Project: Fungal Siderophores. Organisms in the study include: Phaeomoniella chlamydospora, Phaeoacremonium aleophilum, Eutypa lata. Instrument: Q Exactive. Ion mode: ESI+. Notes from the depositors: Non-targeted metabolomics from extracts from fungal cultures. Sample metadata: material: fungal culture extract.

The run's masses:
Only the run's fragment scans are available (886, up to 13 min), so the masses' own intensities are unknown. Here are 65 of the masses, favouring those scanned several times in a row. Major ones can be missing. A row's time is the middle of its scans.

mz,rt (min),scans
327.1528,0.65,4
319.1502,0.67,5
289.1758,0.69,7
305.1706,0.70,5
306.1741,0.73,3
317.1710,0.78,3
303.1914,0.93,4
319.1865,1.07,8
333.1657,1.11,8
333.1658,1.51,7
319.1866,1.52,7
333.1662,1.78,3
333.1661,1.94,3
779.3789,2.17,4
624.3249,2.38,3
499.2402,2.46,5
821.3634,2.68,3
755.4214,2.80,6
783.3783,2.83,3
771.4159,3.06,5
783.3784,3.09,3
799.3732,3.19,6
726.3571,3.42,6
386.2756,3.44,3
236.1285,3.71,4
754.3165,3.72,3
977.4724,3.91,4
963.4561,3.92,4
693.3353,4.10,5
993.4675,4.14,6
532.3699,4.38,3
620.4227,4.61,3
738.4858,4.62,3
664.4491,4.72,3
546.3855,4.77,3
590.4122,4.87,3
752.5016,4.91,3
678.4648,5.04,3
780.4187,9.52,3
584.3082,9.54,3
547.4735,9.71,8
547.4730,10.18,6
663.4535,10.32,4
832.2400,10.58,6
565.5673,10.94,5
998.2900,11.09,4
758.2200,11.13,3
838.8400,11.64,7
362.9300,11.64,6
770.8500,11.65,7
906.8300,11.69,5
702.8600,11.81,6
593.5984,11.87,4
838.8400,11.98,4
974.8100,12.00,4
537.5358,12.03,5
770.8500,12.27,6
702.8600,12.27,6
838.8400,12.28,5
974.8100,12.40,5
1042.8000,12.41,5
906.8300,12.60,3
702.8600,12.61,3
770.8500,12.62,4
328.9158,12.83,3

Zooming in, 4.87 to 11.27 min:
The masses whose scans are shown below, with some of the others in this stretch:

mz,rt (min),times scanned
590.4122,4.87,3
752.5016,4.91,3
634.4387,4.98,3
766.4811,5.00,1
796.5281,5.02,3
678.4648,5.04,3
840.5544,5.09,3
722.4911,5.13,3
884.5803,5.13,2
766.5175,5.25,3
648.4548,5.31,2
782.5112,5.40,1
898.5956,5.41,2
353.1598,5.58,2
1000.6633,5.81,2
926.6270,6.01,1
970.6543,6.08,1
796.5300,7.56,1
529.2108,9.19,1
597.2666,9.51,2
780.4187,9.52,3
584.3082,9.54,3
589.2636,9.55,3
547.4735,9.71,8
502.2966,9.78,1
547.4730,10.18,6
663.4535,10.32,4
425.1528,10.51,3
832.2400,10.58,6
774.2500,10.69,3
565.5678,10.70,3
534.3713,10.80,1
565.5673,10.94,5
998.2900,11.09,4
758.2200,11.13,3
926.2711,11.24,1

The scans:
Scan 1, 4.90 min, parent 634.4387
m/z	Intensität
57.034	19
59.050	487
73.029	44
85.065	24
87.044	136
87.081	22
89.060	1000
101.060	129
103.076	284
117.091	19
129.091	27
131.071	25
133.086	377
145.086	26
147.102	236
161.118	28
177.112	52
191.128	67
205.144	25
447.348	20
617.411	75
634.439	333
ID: C29H64NO13+; most likely C29H60O13 as [M+NH4]+. No structure assigned. Estimated probability 0.88.
Ranked candidates for C29H60O13 [M+NH4]+: CCCCOCCOCCOCCOCCOCCOCCOCCOCCOCCOCCOCCOCCOC (14%); other (86%)
Peak formulas, by exact mass: 59.050 C3H7O+; 73.029 C3H5O2+; 87.044 C4H7O2+; 89.060 C4H9O2+; 101.060 C5H9O2+; 103.076 C5H11O2+; 133.086 C6H13O3+; 147.102 C7H15O3+; 177.112 C8H17O4+; 191.128 C9H19O4+; 617.411 C29H61O13+ (loss of NH3); 634.439 C29H64NO13+ (precursor)

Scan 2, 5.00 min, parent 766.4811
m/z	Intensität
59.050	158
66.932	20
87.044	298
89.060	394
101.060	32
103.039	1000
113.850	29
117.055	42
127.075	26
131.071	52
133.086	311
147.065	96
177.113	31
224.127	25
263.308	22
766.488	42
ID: [M+NH4]+ of C34H68O17; best candidate, uncertain: CC(C)(C)OC(=O)COCCOCCOCCOCCOCCOCCOCCOCCOCCOCCOCCOCCOCCOCCO. Estimated probability 0.51. Likely class: Carboxylic acids and derivatives.
Ranked candidates for C34H68O17 [M+NH4]+: CC(C)(C)OC(=O)COCCOCCOCCOCCOCCOCCOCCOCCOCCOCCOCCOCCOCCOCCO (51%); other (49%)
Peak formulas, by exact mass: 59.050 C3H7O+; 87.044 C4H7O2+; 89.060 C4H9O2+; 103.039 C4H7O3+; 117.055 C5H9O3+; 131.071 C6H11O3+; 133.086 C6H13O3+; 147.065 C6H11O4+

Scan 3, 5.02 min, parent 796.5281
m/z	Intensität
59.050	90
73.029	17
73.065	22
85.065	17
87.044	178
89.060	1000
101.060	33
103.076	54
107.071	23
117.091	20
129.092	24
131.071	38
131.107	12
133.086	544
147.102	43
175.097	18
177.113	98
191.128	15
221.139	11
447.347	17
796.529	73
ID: C36H78NO17+; most likely C36H74O17 as [M+NH4]+. No structure assigned. Estimated probability 0.79. Likely class: Organooxygen compounds.
Peak formulas, by exact mass: 59.050 C3H7O+; 87.044 C4H7O2+; 89.060 C4H9O2+; 103.076 C5H11O2+; 133.086 C6H13O3+; 147.102 C7H15O3+; 177.113 C8H17O4+; 796.529 C36H78NO17+ (precursor)

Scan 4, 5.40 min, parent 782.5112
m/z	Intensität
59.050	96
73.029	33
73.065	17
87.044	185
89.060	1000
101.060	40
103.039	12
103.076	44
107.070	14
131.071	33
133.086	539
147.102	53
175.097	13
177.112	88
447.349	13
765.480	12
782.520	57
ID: Best ion formula, uncertain: C35H76NO17+. Estimated probability 0.63.
Peak formulas, by exact mass: 59.050 C3H7O+; 87.044 C4H7O2+; 89.060 C4H9O2+; 103.076 C5H11O2+; 133.086 C6H13O3+; 147.102 C7H15O3+; 177.112 C8H17O4+

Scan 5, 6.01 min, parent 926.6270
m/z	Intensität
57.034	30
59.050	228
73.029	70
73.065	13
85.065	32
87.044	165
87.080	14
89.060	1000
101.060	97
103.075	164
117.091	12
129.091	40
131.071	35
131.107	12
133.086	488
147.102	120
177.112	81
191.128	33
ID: Small ions: 89.060 C4H9O2+, 87.044 C4H7O2+, 73.029 C3H5O2+, 59.050 C3H7O+. Commonly read as 89.060 (polyethylene glycol unit), though other structures fit.

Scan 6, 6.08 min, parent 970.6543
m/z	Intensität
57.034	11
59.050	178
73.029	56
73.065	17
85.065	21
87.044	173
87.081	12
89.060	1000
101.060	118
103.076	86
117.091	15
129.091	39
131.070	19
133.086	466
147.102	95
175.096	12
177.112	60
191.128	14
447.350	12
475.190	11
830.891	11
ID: Small ions: 89.060 C4H9O2+, 87.044 C4H7O2+, 73.029 C3H5O2+, 59.050 C3H7O+. Commonly read as 89.060 (polyethylene glycol unit), though other structures fit.

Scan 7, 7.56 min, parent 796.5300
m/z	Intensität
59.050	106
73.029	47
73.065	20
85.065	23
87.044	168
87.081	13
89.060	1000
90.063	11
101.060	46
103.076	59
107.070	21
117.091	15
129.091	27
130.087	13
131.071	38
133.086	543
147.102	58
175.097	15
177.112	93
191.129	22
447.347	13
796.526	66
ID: C36H78NO17+; most likely C36H74O17 as [M+NH4]+. No structure assigned. Estimated probability 0.79. Likely class: Organooxygen compounds.
Peak formulas, by exact mass: 59.050 C3H7O+; 73.029 C3H5O2+; 87.044 C4H7O2+; 89.060 C4H9O2+; 101.060 C5H9O2+; 103.076 C5H11O2+; 133.086 C6H13O3+; 147.102 C7H15O3+; 177.112 C8H17O4+; 796.526 C36H78NO17+ (precursor)

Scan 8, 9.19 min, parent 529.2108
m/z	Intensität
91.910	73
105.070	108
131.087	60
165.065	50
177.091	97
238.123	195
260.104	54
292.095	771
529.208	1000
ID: [M+Na]+ of C32H30N2O4; best candidate, uncertain: Asperphenamate, O=C(NC(COC(=O)C(Cc1ccccc1)NC(=O)c1ccccc1)Cc1ccccc1)c1ccccc1. Estimated probability 0.65. Likely class: Carboxylic acids and derivatives.
Ranked candidates for C32H30N2O4 [M+Na]+: Asperphenamate, O=C(NC(COC(=O)C(Cc1ccccc1)NC(=O)c1ccccc1)Cc1ccccc1)c1ccccc1 (65%); Aurantiamide benzoate, O=C(NC(Cc1ccccc1)C(=O)NC(COC(=O)c1ccccc1)Cc1ccccc1)c1ccccc1 (4%); other (31%)
Peak formulas, by exact mass: 105.070 C8H9+; 131.087 C10H11+; 177.091 C11H13O2+; 238.123 C16H16NO+; 260.104 C16H15NNaO+; 529.208 C32H30N2NaO4+ (precursor)

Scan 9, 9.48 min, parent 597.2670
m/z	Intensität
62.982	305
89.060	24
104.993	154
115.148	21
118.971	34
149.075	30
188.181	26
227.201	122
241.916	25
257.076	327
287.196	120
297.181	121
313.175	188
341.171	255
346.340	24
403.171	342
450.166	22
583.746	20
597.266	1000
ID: Small ions: 115.148 C8H19+, 89.060 C4H9O2+.

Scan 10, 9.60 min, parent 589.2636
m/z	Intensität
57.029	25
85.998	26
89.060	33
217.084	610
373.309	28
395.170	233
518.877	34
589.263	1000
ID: Small ions: 89.060 C4H9O2+. Tentative formulas, best first: C31H41O11+, score 0.30.

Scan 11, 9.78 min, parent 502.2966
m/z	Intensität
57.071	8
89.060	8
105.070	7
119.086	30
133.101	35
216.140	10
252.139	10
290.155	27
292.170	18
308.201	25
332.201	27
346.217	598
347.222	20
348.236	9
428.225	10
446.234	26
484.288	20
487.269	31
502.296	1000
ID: Tentative formulas, best first: C32H40NO4+, score 0.67. If C32H40NO4+: assigned ions: 446.234 C28H32NO4+, 346.217 C24H28NO+, 332.201 C23H26NO+, 308.201 C21H26NO+, 290.155 C20H20NO+, 133.101 C10H13+, 119.086 C9H11+.

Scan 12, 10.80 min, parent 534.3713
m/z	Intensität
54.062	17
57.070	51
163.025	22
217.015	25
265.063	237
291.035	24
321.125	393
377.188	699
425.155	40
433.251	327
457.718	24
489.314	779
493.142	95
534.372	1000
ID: Precursor loses C2H7N to 489.314. Tentative formulas, best first: C31H53NO4P+, score 0.69. Top candidate: [M+H]+ of C31H52NO4P. If C31H53NO4P+: assigned ions: 489.314 C29H46O4P+, 433.251 C25H38O4P+, 377.188 C21H30O4P+, 321.125 C17H22O4P+, 57.070 C4H9+.

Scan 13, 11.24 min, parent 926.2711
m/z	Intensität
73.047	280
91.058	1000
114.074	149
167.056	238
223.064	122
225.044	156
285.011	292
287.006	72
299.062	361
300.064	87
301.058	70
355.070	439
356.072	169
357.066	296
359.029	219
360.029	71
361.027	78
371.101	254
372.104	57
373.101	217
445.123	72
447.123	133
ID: Likely siloxane background ion. Estimated probability 0.95.

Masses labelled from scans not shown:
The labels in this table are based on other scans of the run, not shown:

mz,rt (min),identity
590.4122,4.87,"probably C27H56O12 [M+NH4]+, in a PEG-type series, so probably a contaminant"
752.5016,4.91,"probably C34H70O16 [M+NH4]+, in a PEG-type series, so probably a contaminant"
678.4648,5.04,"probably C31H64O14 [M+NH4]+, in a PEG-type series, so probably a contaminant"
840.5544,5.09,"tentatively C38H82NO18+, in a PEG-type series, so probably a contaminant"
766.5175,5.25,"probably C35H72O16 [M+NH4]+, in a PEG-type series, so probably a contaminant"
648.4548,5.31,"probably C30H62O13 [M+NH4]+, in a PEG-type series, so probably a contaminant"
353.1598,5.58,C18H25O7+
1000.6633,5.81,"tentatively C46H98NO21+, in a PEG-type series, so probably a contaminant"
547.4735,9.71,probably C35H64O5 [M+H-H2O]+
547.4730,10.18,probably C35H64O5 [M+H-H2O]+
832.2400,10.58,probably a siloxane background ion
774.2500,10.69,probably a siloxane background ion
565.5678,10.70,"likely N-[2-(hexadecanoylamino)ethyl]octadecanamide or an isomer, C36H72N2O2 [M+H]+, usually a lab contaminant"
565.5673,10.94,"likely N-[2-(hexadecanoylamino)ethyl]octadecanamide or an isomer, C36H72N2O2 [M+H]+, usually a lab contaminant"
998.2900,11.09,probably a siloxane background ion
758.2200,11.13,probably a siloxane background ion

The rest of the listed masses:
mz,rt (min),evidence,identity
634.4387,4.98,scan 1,"probably C29H60O13 [M+NH4]+, in a PEG-type series, so probably a contaminant"
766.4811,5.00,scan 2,"tentatively CC(C)(C)OC(=O)COCCOCCOCCOCCOCCOCCOCCOCCOCCOCCOCCOCCOCCOCCO, C34H68O17 [M+NH4]+, usually a lab contaminant"
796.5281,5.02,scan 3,"probably C36H74O17 [M+NH4]+, in a PEG-type series, so probably a contaminant"
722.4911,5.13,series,"likely an ethoxylated polymer, in a series 44.026 Da apart in neutral mass"
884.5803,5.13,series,"likely an ethoxylated polymer, in a series 44.026 Da apart in neutral mass"
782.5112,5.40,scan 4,"tentatively C35H76NO17+, in a PEG-type series, so probably a contaminant"
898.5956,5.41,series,"likely an ethoxylated polymer, in a series 44.026 Da apart in neutral mass"
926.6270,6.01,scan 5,unknown
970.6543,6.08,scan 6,unknown
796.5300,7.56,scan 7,probably C36H74O17 [M+NH4]+
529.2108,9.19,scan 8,"tentatively Asperphenamate, C32H30N2O4 [M+Na]+"
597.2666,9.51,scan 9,unknown
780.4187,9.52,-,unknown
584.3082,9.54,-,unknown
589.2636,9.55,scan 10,unknown
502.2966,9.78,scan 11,unknown
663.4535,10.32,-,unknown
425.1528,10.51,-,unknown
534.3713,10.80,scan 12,unknown
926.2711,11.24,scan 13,probably a siloxane background ion